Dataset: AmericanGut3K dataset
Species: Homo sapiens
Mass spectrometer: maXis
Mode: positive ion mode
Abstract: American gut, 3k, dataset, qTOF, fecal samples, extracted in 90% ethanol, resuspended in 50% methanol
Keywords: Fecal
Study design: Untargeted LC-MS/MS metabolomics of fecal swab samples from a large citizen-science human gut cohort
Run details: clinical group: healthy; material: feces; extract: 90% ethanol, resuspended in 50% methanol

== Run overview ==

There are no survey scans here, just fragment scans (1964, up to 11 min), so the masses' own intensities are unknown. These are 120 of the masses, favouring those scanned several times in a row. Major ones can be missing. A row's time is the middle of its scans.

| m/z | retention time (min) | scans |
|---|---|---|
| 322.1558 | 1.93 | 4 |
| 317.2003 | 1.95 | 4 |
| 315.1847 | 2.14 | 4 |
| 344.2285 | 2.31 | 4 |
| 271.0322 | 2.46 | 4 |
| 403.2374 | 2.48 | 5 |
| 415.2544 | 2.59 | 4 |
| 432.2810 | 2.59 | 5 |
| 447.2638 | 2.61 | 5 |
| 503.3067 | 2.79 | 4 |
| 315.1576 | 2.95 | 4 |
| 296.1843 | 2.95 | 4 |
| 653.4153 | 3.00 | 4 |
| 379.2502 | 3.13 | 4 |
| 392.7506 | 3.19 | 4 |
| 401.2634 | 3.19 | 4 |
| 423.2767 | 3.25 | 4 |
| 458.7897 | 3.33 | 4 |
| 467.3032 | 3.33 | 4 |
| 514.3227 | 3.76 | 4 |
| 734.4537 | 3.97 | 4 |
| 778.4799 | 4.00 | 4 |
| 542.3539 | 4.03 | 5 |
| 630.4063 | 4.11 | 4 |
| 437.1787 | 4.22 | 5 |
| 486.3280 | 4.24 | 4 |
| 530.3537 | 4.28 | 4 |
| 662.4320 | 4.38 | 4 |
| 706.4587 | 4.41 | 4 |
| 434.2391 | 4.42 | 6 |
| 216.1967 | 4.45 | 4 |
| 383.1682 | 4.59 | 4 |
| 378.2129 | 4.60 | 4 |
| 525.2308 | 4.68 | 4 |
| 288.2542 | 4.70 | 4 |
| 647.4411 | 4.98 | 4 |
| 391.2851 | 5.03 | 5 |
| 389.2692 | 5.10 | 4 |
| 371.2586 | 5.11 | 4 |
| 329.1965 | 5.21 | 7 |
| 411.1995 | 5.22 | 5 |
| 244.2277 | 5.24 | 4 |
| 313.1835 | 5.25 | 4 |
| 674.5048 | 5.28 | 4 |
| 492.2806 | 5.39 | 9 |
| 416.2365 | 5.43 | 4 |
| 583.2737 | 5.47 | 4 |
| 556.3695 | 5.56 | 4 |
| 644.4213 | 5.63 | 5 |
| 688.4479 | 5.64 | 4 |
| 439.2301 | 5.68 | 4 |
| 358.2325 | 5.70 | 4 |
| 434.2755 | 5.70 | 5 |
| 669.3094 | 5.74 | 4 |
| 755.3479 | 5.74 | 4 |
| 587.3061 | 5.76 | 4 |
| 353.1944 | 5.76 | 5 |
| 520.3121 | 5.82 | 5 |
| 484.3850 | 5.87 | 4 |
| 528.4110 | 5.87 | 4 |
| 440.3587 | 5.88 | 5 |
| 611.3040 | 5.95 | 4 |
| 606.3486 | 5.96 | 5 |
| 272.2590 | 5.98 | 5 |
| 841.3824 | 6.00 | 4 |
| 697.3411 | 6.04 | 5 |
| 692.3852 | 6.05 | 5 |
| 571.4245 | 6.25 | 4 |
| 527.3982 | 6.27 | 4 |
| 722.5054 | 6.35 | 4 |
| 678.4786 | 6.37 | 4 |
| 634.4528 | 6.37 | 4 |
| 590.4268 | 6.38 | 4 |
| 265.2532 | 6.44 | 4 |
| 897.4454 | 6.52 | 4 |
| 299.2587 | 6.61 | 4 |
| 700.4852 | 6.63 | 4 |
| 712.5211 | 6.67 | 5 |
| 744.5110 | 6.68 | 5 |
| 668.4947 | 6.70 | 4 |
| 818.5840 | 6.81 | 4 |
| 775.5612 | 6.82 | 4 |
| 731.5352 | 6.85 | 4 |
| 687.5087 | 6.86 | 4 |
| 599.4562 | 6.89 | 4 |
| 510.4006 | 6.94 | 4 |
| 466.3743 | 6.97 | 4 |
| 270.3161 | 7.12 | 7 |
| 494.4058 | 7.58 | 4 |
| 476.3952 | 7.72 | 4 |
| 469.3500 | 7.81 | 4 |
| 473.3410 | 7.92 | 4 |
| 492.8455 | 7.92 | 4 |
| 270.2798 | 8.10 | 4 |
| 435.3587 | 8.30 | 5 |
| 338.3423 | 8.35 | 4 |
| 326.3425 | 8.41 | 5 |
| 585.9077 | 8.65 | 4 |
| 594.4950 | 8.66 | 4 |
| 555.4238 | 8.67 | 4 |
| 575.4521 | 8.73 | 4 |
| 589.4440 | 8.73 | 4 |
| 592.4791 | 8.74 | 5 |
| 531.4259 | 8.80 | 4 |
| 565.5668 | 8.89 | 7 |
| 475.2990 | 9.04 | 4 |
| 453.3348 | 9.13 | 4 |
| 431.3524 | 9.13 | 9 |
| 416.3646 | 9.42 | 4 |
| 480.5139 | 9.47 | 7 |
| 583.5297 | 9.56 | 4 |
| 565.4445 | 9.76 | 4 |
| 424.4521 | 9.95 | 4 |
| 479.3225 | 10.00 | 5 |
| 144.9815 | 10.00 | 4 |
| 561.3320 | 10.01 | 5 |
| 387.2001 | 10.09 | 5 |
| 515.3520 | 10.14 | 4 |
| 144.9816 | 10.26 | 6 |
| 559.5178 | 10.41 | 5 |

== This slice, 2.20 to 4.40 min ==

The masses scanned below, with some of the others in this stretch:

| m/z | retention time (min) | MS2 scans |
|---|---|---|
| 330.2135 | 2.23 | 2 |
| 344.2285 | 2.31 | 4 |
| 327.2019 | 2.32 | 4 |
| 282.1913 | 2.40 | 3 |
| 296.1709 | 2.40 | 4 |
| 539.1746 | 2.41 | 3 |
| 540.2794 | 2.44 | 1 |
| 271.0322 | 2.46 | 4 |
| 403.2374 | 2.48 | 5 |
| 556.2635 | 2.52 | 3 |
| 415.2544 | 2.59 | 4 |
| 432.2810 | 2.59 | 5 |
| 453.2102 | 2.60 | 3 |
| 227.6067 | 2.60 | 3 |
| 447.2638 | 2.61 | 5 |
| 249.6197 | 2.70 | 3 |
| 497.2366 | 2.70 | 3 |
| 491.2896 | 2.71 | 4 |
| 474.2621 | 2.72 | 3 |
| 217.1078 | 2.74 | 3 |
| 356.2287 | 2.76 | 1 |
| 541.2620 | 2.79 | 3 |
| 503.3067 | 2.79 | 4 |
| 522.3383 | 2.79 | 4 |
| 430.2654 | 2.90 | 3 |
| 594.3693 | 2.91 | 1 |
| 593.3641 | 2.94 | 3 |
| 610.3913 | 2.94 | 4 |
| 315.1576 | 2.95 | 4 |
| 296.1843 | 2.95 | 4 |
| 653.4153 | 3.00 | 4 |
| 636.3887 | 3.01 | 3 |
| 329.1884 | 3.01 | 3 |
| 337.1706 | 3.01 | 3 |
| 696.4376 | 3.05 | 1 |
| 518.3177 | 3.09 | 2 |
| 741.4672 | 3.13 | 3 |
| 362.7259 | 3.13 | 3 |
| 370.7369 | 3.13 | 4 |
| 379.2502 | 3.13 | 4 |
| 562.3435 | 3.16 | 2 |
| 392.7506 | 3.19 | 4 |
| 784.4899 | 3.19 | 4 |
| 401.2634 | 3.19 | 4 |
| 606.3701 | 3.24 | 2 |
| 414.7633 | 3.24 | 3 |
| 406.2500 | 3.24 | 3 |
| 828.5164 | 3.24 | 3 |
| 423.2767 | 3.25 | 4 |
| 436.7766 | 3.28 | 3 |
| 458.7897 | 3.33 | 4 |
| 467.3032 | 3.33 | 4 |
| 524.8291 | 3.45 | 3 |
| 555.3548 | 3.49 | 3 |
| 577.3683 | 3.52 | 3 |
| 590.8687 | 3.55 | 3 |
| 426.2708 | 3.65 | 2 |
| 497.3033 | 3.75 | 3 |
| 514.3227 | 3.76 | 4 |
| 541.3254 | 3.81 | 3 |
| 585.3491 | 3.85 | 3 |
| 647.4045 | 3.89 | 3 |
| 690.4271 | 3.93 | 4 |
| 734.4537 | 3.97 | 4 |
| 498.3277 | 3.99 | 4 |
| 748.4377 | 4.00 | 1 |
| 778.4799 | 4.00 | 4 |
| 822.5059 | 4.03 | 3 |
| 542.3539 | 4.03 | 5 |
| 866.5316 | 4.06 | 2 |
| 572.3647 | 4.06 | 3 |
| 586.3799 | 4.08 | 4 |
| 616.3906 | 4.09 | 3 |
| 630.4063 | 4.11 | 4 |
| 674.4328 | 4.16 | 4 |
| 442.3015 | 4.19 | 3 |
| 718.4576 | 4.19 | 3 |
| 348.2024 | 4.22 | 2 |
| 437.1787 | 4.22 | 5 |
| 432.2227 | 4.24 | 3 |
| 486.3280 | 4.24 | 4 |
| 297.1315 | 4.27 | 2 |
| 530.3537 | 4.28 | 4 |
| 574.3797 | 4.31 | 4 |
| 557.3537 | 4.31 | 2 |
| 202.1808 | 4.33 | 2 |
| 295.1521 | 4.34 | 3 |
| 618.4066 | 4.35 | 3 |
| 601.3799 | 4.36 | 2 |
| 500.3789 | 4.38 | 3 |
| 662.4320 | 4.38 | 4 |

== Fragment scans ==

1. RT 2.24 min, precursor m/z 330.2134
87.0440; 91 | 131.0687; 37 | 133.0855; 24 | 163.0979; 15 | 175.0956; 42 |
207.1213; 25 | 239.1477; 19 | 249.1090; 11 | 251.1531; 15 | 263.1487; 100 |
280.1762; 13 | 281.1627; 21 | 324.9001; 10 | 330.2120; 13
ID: Low-mass fragments fit 87.0440 C4H7O2+. Formula: undetermined. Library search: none.

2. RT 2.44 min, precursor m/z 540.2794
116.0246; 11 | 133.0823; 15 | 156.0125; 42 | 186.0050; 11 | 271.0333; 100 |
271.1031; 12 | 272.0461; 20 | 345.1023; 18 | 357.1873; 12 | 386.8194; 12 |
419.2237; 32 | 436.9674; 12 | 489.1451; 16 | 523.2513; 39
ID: Losses from the precursor: NH3 to 523.2513. Formula: undetermined. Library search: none.

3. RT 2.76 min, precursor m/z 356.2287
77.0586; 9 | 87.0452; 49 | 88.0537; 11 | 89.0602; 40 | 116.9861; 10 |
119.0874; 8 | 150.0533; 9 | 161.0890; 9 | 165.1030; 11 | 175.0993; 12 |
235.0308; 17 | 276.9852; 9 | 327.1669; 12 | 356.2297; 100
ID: Low-mass fragments fit 89.0602 C4H9O2+, 77.0586 C3H9O2+. Often a marker: 89.0602 (polyethylene glycol unit); isomers are possible. Formula: undetermined. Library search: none.

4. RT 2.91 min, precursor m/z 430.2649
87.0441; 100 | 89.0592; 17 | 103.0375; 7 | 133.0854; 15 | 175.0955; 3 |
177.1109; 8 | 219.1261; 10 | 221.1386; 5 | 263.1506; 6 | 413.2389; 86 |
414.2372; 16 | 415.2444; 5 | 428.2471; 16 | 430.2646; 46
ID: C18H40NO10+; most likely C18H36O10 as [M+NH4]+. No structure assigned. Confidence 0.98.
Structure candidates for C18H36O10 [M+NH4]+, most likely first: CC(=O)OCCOCCOCCOCCOCCOCCOCCOCCO (in silico), p=0.20; not listed, p=0.80
Fragment ions: 87.0441 C4H7O2+; 89.0592 C4H9O2+; 221.1386 C10H21O5+; 413.2389 C18H37O10+ loss of NH3; 430.2646 C18H40NO10+ (precursor)

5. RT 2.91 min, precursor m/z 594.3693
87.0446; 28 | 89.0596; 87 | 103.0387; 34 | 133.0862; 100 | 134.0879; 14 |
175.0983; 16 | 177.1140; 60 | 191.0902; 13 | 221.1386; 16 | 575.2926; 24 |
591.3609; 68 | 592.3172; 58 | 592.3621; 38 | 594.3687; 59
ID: Composition C25H56NO14+; not identified further. Confidence 0.93. Class: Organooxygen compounds.
Fragment ions: 87.0446 C4H7O2+; 89.0596 C4H9O2+; 103.0387 C4H7O3+; 175.0983 C11H13NO+•; 191.0902 C8H15O5+; 221.1386 C10H21O5+

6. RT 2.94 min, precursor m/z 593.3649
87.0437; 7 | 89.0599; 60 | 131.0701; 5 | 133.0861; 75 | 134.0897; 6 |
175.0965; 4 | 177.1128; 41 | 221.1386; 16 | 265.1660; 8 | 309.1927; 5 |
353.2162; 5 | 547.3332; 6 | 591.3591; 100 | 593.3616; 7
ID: Low-mass fragments fit 89.0599 C4H9O2+, 87.0437 C4H7O2+. Often a marker: 89.0599 (polyethylene glycol unit); isomers are possible. Formula: undetermined. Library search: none.

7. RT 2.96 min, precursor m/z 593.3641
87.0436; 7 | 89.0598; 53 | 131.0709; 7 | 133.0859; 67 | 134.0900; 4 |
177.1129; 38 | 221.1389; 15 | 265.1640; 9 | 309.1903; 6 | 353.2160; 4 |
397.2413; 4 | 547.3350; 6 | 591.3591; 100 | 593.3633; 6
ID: Low-mass fragments fit 131.0709 C6H11O3+, 89.0598 C4H9O2+, 87.0436 C4H7O2+. Often a marker: 89.0598 (polyethylene glycol unit); isomers are possible. Formula: undetermined. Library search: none.

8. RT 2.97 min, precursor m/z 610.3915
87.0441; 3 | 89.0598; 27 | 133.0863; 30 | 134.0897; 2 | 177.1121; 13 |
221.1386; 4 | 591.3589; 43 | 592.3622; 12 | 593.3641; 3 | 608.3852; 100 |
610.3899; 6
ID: Low-mass fragments fit 89.0598 C4H9O2+. Often a marker: 89.0598 (polyethylene glycol unit); isomers are possible. Formula: undetermined. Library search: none.

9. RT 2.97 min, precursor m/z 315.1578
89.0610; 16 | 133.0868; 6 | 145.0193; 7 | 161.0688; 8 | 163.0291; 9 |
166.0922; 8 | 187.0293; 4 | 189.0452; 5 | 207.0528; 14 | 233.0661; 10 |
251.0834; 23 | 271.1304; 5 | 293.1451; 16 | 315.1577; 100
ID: Tentative composition C19H23O4+. This scan alone may not settle the call.

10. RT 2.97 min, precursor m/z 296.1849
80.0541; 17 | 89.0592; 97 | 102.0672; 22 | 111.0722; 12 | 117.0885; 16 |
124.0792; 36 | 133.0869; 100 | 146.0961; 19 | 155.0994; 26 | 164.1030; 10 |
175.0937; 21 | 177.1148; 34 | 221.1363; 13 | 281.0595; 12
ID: Tentative composition C16H26NO4+. This scan alone may not settle the call.

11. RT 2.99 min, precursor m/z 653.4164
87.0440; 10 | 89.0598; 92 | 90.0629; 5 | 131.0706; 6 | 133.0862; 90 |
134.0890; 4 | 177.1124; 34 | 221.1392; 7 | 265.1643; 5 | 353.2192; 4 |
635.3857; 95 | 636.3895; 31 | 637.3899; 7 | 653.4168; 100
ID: Low-mass fragments fit 131.0706 C6H11O3+, 89.0598 C4H9O2+, 87.0440 C4H7O2+. Often a marker: 89.0598 (polyethylene glycol unit); isomers are possible. Formula: undetermined. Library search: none.

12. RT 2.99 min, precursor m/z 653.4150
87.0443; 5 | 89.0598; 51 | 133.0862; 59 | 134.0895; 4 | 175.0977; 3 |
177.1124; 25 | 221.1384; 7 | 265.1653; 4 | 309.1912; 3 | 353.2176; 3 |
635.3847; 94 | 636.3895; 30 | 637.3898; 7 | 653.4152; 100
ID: Low-mass fragments fit 89.0598 C4H9O2+, 87.0443 C4H7O2+. Often a marker: 89.0598 (polyethylene glycol unit); isomers are possible. Formula: undetermined. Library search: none.

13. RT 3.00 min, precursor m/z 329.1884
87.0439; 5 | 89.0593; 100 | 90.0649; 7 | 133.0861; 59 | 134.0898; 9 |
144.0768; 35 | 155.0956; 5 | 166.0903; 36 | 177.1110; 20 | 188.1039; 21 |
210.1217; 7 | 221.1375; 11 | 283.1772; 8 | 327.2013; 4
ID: Low-mass fragments fit 89.0593 C4H9O2+, 87.0439 C4H7O2+. Often a marker: 89.0593 (polyethylene glycol unit); isomers are possible. Formula: undetermined. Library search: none.

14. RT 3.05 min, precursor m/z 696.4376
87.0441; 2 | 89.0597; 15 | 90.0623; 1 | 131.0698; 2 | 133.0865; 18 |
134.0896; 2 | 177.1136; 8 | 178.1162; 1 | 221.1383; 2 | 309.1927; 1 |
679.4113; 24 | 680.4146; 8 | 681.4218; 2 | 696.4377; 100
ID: Composition C30H66NO16+; not identified further. Confidence 0.99. Class: Organooxygen compounds.
Fragment ions: 87.0441 C4H7O2+; 89.0597 C4H9O2+; 131.0698 C6H11O3+; 221.1383 C10H21O5+; 679.4113 C30H63O16+ loss of NH3; 696.4377 C30H66NO16+ (precursor)

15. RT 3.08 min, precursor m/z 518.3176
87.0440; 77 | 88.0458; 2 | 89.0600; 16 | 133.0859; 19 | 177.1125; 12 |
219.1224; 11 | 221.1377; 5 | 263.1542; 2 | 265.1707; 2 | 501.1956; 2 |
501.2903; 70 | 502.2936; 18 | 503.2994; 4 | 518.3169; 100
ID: C22H48NO12+; most likely C22H44O12 as [M+NH4]+. No structure assigned. Confidence 0.97.
Structure candidates for C22H44O12 [M+NH4]+, most likely first: CC(=O)OCCOCCOCCOCCOCCOCCOCCOCCOCCOCCO (in silico), p=0.11; COC(=O)CCOCCOCCOCCOCCOCCOCCOCCOCCOCCO, p=0.08; not listed, p=0.81
Fragment ions: 87.0440 C4H7O2+; 89.0600 C4H9O2+; 219.1224 C10H19O5+; 221.1377 C10H21O5+; 501.2903 C22H45O12+ loss of NH3; 518.3169 C22H48NO12+ (precursor)

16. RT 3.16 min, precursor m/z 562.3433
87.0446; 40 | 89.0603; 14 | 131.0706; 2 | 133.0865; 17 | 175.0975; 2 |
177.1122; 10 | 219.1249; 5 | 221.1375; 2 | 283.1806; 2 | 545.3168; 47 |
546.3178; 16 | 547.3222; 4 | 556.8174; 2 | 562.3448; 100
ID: C24H52NO13+; most likely C24H48O13 as [M+NH4]+. No structure assigned. Confidence 0.98. Class: Organooxygen compounds.
Structure candidates for C24H48O13 [M+NH4]+, most likely first: CC(=O)OCCOCCOCCOCCOCCOCCOCCOCCOCCOCCOCCO (in silico), p=0.21; not listed, p=0.79
Fragment ions: 87.0446 C4H7O2+; 89.0603 C4H9O2+; 131.0706 C6H11O3+; 545.3168 C24H49O13+ loss of NH3; 562.3448 C24H52NO13+ (precursor)

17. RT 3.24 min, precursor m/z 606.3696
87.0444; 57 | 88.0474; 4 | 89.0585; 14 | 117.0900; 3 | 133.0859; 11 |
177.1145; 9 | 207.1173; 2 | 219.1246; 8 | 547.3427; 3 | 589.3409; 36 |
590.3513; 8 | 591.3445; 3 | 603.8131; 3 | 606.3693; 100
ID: C26H56NO14+; most likely C26H52O14 as [M+NH4]+. No structure assigned. Confidence 0.96.
Structure candidates for C26H52O14 [M+NH4]+, most likely first: CC(=O)OCCOCCOCCOCCOCCOCCOCCOCCOCCOCCOCCOCCO (in silico), p=0.18; COC(=O)CCOCCOCCOCCOCCOCCOCCOCCOCCOCCOCCOCCO, p=0.04; not listed, p=0.78
Fragment ions: 87.0444 C4H7O2+; 89.0585 C4H9O2+; 117.0900 C6H13O2+; 219.1246 C13H17NO2+•; 589.3409 C26H53O14+ loss of NH3; 606.3693 C26H56NO14+ (precursor)

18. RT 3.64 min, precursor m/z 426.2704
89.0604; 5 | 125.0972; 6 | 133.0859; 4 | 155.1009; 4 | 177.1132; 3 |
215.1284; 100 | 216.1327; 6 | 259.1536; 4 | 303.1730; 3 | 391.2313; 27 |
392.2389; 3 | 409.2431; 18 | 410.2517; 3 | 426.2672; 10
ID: C19H40NO9+; most likely C19H36O9 as [M+NH4]+. No structure assigned. Confidence 0.98.
Structure candidates for C19H36O9 [M+NH4]+, most likely first: O=C(O)CCCCCCCC(=O)OCCOCCOCCOCCOCCO (in silico), p=0.19; not listed, p=0.81
Fragment ions: 89.0604 C4H9O2+; 215.1284 C11H19O4+; 391.2313 C19H35O8+ loss of H2O + NH3; 409.2431 C19H37O9+ loss of NH3; 426.2672 C19H40NO9+ (precursor)

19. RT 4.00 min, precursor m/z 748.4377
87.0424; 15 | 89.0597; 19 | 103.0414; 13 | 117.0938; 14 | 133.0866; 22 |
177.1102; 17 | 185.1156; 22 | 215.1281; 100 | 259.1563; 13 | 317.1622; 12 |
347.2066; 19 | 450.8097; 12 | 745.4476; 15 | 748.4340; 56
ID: Low-mass fragments fit 89.0597 C4H9O2+. Often a marker: 89.0597 (polyethylene glycol unit); isomers are possible. Formula: undetermined. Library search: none.

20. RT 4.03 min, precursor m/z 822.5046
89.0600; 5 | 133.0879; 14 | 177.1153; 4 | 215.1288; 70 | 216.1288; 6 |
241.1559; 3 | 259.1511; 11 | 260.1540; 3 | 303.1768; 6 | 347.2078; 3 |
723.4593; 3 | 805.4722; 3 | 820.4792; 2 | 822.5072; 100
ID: Composition C37H76NO18+; not identified further. Confidence 0.92.
Fragment ions: 89.0600 C4H9O2+; 215.1288 C14H17NO+•; 805.4722 C37H73O18+ loss of NH3; 822.5072 C37H76NO18+ (precursor)

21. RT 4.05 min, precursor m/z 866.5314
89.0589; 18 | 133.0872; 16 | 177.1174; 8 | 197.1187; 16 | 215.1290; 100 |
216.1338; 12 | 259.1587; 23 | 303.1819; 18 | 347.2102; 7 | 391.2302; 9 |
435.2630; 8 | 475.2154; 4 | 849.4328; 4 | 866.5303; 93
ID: Composition C39H80NO19+; not identified further. Confidence 0.96.
Fragment ions: 89.0589 C4H9O2+; 197.1187 C14H15N+•; 215.1290 C14H17NO+•; 303.1819 C18H25NO3+•; 391.2302 C19H35O8+; 475.2154 C22H35O11+; 866.5303 C39H80NO19+ (precursor)

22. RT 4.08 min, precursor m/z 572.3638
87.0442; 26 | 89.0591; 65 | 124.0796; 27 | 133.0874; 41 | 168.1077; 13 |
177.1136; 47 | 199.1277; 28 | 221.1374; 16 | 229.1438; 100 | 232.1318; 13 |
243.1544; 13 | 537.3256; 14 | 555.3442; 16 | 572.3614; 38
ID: Composition C26H54NO12+; not identified further. Confidence 0.97.
Fragment ions: 87.0442 C4H7O2+; 89.0591 C4H9O2+; 221.1374 C10H21O5+; 229.1438 C12H21O4+; 232.1318 C14H18NO2+; 537.3256 C26H49O11+ loss of H2O + NH3; 572.3614 C26H54NO12+ (precursor)

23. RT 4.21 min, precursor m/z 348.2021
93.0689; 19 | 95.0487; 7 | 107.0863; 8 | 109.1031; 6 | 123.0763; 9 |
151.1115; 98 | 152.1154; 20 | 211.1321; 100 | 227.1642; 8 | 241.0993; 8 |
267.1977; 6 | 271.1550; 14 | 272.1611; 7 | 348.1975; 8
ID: C16H30NO7+; most likely C16H26O7 as [M+NH4]+. No structure assigned. Confidence 0.92.
Fragment ions: 93.0689 C7H9+; 95.0487 C6H7O+; 107.0863 C8H11+; 151.1115 C10H15O+; 211.1321 C12H19O3+; 227.1642 C13H23O3+; 271.1550 C14H23O5+ loss of C2H7NO2; 348.1975 C16H30NO7+ (precursor)

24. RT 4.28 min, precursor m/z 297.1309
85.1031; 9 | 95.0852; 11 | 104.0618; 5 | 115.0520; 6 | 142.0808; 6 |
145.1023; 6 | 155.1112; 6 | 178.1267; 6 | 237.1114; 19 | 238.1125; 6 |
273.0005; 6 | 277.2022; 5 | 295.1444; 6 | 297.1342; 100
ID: Low-mass fragments fit 95.0852 C7H11+. Formula: undetermined. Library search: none.

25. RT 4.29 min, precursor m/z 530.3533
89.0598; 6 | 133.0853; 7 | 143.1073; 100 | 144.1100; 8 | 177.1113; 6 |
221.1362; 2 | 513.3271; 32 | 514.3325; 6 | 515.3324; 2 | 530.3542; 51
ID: [M+NH4]+ of C24H48O11, probably CCCCCC(=O)OCCOCCOCCOCCOCCOCCOCCOCCOCCO. Confidence 0.72. Class: Fatty Acyls.
Structure candidates for C24H48O11 [M+NH4]+, most likely first: CCCCCC(=O)OCCOCCOCCOCCOCCOCCOCCOCCOCCO, p=0.72; not listed, p=0.28
Fragment ions: 89.0598 C4H9O2+; 143.1073 C8H15O2+; 513.3271 C24H49O11+ loss of NH3; 530.3542 C24H52NO11+ (precursor)

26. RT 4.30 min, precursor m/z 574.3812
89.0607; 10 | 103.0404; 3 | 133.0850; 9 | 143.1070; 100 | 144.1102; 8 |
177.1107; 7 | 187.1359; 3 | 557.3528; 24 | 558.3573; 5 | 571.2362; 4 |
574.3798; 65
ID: [M+NH4]+ of C26H52O12, probably CCCCCC(=O)OCCOCCOCCOCCOCCOCCOCCOCCOCCOCCO. Confidence 0.70. Class: Fatty Acyls.
Structure candidates for C26H52O12 [M+NH4]+, most likely first: CCCCCC(=O)OCCOCCOCCOCCOCCOCCOCCOCCOCCOCCO, p=0.70; CCC(C)(C)C(=O)OCCOCCOCCOCCOCCOCCOCCOCCOCCOCCO, p=0.04; not listed, p=0.26
Fragment ions: 143.1070 C8H15O2+; 557.3528 C26H53O12+ loss of NH3; 574.3798 C26H56NO12+ (precursor)

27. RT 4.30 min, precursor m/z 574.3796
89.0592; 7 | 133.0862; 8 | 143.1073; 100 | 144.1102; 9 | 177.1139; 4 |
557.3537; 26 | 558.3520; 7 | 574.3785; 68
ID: [M+NH4]+ of C26H52O12, probably CCCCCC(=O)OCCOCCOCCOCCOCCOCCOCCOCCOCCOCCO. Confidence 0.71. Class: Fatty Acyls.
Structure candidates for C26H52O12 [M+NH4]+, most likely first: CCCCCC(=O)OCCOCCOCCOCCOCCOCCOCCOCCOCCOCCO, p=0.71; CCC(C)(C)C(=O)OCCOCCOCCOCCOCCOCCOCCOCCOCCOCCO, p=0.04; not listed, p=0.25
Fragment ions: 89.0592 C4H9O2+; 143.1073 C8H15O2+; 557.3537 C26H53O12+ loss of NH3; 574.3785 C26H56NO12+ (precursor)

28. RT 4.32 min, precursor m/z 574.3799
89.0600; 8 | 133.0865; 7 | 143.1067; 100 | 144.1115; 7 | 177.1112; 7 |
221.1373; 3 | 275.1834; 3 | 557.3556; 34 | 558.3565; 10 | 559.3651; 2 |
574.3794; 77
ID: [M+NH4]+ of C26H52O12, probably CCCCCC(=O)OCCOCCOCCOCCOCCOCCOCCOCCOCCOCCO. Confidence 0.71. Class: Fatty Acyls.
Structure candidates for C26H52O12 [M+NH4]+, most likely first: CCCCCC(=O)OCCOCCOCCOCCOCCOCCOCCOCCOCCOCCO, p=0.71; CCC(C)(C)C(=O)OCCOCCOCCOCCOCCOCCOCCOCCOCCOCCO, p=0.04; not listed, p=0.25
Fragment ions: 89.0600 C4H9O2+; 143.1067 C8H15O2+; 557.3556 C26H53O12+ loss of NH3; 574.3794 C26H56NO12+ (precursor)

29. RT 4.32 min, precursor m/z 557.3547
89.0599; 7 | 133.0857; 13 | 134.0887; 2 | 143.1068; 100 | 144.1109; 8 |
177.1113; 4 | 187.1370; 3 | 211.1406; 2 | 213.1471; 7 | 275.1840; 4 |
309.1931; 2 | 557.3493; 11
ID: Elutes with scan 26, and together they fit one molecule, C26H52O12, as [M+NH4]+ there and [M+H]+ here. [M+H]+ of C26H52O12, probably CCCCCC(=O)OCCOCCOCCOCCOCCOCCOCCOCCOCCOCCO. Confidence 0.73. Class: Fatty Acyls.
Structure candidates for C26H52O12 [M+H]+, most likely first: CCCCCC(=O)OCCOCCOCCOCCOCCOCCOCCOCCOCCOCCO, p=0.73; not listed, p=0.27
Fragment ions: 89.0599 C4H9O2+; 143.1068 C8H15O2+; 213.1471 C12H21O3+; 557.3493 C26H53O12+ (precursor)

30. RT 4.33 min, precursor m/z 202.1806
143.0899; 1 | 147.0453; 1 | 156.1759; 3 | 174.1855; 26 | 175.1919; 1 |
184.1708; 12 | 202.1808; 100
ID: C11H24NO2+; most likely C11H23NO2 as [M+H]+. No structure assigned. This scan alone may not settle the call. Confidence 0.81.
Fragment ions: 174.1855 C10H24NO+ loss of CO; 202.1808 C11H24NO2+ (precursor)

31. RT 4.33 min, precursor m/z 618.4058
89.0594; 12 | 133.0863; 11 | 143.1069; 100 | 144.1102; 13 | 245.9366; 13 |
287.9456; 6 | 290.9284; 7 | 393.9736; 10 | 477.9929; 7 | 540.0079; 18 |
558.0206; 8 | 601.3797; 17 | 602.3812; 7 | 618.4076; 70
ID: C28H60NO13+; most likely C28H56O13 as [M+NH4]+. No structure assigned. Confidence 0.98.
Structure candidates for C28H56O13 [M+NH4]+, most likely first: CCCCCC(=O)OCCOCCOCCOCCOCCOCCOCCOCCOCCOCCOCCO, p=0.50; CCC(C)(C)C(=O)OCCOCCOCCOCCOCCOCCOCCOCCOCCOCCOCCO, p=0.10; not listed, p=0.40
Fragment ions: 89.0594 C4H9O2+; 143.1069 C8H15O2+; 601.3797 C28H57O13+ loss of NH3; 618.4076 C28H60NO13+ (precursor)

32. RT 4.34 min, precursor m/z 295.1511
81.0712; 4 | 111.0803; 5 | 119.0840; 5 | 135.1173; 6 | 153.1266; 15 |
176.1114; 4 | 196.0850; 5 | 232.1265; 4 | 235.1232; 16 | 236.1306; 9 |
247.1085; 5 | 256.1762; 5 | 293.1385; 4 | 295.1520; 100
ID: Tentative composition C14H24NaO5+. This scan alone may not settle the call.

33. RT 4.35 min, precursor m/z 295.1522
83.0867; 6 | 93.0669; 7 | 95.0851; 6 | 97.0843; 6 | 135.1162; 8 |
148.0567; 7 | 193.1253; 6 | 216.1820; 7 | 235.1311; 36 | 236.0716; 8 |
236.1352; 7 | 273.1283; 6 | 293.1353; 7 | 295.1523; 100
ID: Tentative composition C14H24NaO5+. This scan alone may not settle the call.

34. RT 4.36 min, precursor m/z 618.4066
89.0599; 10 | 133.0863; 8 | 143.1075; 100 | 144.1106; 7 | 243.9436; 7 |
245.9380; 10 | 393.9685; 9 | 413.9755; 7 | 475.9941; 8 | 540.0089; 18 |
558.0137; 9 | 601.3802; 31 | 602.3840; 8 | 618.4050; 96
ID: C28H60NO13+; most likely C28H56O13 as [M+NH4]+. No structure assigned.

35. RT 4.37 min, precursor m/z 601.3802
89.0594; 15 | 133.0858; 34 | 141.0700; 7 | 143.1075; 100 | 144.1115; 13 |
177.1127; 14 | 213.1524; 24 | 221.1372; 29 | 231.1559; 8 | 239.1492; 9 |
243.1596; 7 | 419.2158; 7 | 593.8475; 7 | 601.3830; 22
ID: Elutes with scan 31, and together they fit one molecule, C28H56O13, as [M+NH4]+ there and [M+H]+ here. That would make the ion C28H57O13+.

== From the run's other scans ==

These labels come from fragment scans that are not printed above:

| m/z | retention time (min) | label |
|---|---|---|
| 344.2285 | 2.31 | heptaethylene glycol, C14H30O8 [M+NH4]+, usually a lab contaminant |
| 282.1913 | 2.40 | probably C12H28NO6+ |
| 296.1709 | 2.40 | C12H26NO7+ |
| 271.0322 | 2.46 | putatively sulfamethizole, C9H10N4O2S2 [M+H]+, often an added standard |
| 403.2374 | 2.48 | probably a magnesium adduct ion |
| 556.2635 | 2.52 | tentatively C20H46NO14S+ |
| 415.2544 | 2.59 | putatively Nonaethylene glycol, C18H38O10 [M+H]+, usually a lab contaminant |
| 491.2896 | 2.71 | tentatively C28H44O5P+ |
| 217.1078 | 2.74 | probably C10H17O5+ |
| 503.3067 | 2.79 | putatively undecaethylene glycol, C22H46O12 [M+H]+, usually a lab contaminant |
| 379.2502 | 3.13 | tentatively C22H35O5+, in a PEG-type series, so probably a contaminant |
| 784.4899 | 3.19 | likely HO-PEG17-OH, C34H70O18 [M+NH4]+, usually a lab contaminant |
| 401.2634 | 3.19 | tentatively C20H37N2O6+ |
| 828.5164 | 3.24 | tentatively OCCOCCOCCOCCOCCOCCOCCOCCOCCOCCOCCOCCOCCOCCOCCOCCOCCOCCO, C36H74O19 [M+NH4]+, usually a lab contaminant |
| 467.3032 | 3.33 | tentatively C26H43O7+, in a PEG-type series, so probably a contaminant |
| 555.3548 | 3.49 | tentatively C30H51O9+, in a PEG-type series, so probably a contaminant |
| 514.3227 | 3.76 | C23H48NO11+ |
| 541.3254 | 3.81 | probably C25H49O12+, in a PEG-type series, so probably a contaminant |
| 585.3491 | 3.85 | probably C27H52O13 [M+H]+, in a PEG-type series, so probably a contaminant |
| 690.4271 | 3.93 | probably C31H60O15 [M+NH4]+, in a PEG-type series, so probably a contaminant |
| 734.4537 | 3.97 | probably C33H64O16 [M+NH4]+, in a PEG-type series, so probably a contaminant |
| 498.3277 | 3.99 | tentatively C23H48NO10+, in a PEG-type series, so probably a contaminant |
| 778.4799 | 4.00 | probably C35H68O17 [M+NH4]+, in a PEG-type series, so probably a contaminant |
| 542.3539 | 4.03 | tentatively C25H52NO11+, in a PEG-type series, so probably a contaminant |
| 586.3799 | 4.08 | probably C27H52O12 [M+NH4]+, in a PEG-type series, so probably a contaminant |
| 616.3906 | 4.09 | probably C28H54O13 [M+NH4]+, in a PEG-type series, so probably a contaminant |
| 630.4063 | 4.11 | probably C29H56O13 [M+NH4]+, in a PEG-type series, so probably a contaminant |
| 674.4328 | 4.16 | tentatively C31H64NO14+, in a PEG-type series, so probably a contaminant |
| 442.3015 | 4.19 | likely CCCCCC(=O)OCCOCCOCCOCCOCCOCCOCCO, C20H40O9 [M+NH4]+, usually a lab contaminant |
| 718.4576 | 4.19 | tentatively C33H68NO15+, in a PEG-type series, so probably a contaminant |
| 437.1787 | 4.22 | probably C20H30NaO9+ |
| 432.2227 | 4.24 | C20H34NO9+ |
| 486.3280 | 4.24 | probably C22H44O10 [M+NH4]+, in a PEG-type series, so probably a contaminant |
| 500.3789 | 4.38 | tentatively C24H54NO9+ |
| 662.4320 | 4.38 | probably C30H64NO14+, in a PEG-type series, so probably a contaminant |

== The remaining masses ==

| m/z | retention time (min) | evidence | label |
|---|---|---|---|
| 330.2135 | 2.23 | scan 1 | unknown |
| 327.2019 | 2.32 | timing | probably [M+H]+ of the molecule that gives 344.2285 (heptaethylene glycol), usually a lab contaminant |
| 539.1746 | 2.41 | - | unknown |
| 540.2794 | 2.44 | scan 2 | unknown |
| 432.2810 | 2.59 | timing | probably [M+NH4]+ of the molecule that gives 415.2544 (putatively Nonaethylene glycol), usually a lab contaminant |
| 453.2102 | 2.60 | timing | probably [M+K]+ of the molecule that gives 415.2544 (putatively Nonaethylene glycol), usually a lab contaminant |
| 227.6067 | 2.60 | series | probably an ethoxylated polymer, one of a series 44.026 Da apart in neutral mass |
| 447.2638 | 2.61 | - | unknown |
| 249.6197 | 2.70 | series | probably an ethoxylated polymer, one of a series 44.026 Da apart in neutral mass |
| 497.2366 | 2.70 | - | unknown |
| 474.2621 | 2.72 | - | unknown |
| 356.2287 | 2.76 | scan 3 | unknown |
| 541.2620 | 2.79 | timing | probably [M+K]+ of the molecule that gives 503.3067 (putatively undecaethylene glycol), usually a lab contaminant |
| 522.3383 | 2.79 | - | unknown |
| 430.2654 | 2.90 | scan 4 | probably C18H36O10 [M+NH4]+, in a PEG-type series, so probably a contaminant |
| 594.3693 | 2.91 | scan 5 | C25H56NO14+, in a PEG-type series, so probably a contaminant |
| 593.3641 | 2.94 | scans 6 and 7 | unknown |
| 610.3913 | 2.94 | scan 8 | unknown |
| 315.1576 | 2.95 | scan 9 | tentatively C19H23O4+ |
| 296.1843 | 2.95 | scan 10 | tentatively C16H26NO4+ |
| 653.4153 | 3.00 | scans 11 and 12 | unknown |
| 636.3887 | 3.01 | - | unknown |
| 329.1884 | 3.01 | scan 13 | unknown |
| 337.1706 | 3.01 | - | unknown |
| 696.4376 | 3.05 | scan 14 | C30H66NO16+ |
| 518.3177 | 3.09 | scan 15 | probably C22H44O12 [M+NH4]+, in a PEG-type series, so probably a contaminant |
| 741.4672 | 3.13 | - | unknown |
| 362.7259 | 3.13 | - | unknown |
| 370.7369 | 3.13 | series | probably an ethoxylated polymer, one of a series 44.026 Da apart in neutral mass |
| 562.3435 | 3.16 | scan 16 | probably C24H48O13 [M+NH4]+, in a PEG-type series, so probably a contaminant |
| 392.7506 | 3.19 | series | probably an ethoxylated polymer, one of a series 44.026 Da apart in neutral mass |
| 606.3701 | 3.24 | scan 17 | probably C26H52O14 [M+NH4]+, in a PEG-type series, so probably a contaminant |
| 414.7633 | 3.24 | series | probably an ethoxylated polymer, one of a series 44.026 Da apart in neutral mass |
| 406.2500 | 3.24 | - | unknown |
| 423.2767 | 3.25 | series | probably an ethoxylated polymer, one of a series 44.026 Da apart in neutral mass |
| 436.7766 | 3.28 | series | probably an ethoxylated polymer, one of a series 44.026 Da apart in neutral mass |
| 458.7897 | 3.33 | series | probably an ethoxylated polymer, one of a series 44.026 Da apart in neutral mass |
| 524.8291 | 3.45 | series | probably an ethoxylated polymer, one of a series 44.026 Da apart in neutral mass |
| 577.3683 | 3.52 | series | probably an ethoxylated polymer, one of a series 44.026 Da apart in neutral mass |
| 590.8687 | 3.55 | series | probably an ethoxylated polymer, one of a series 44.026 Da apart in neutral mass |
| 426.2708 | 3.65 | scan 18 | probably C19H36O9 [M+NH4]+ |
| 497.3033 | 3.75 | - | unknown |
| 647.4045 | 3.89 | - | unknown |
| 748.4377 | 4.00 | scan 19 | unknown |
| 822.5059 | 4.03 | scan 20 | C37H76NO18+, in a PEG-type series, so probably a contaminant |
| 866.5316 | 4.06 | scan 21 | C39H80NO19+, in a PEG-type series, so probably a contaminant |
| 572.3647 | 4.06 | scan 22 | C26H54NO12+, in a PEG-type series, so probably a contaminant |
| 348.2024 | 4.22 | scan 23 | probably C16H26O7 [M+NH4]+ |
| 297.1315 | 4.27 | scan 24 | unknown |
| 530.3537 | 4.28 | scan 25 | likely CCCCCC(=O)OCCOCCOCCOCCOCCOCCOCCOCCOCCO, C24H48O11 [M+NH4]+, usually a lab contaminant |
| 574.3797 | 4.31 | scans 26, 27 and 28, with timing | probably [M+NH4]+ of the molecule that gives 557.3537 (likely CCCCCC(=O)OCCOCCOCCOCCOCCOCCOCCOCCOCCOCCO), usually a lab contaminant |
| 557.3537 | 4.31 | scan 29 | likely CCCCCC(=O)OCCOCCOCCOCCOCCOCCOCCOCCOCCOCCO, C26H52O12 [M+H]+, usually a lab contaminant |
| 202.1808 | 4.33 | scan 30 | probably C11H23NO2 [M+H]+ |
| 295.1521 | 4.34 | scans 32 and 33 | tentatively C14H24NaO5+ |
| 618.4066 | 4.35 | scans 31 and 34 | probably C28H56O13 [M+NH4]+, in a PEG-type series, so probably a contaminant |
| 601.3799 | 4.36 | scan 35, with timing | probably [M+H]+ of the molecule that gives 618.4066 (C28H56O13), in a PEG-type series, so probably a contaminant |

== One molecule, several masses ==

- At 2.31 min, 2 masses probably come from one molecule, heptaethylene glycol (C14H30O8), usually a lab contaminant: 344.2285 [M+NH4]+ and 327.2019 [M+H]+.
- At 2.59 min, 3 masses probably come from one molecule, putatively Nonaethylene glycol (C18H38O10), usually a lab contaminant: 415.2544 [M+H]+, 432.2810 [M+NH4]+ and 453.2102 [M+K]+.
- At 2.79 min, 2 masses probably come from one molecule, putatively undecaethylene glycol (C22H46O12), usually a lab contaminant: 503.3067 [M+H]+ and 541.2620 [M+K]+.
- At 4.31 min, 2 masses probably come from one molecule, likely CCCCCC(=O)OCCOCCOCCOCCOCCOCCOCCOCCOCCOCCO (C26H52O12), usually a lab contaminant: 557.3537 [M+H]+ and 574.3797 [M+NH4]+.
- At 4.35 min, 2 masses probably come from one molecule, C28H56O13, in a PEG-type series, so probably a contaminant: 618.4066 [M+NH4]+ and 601.3799 [M+H]+.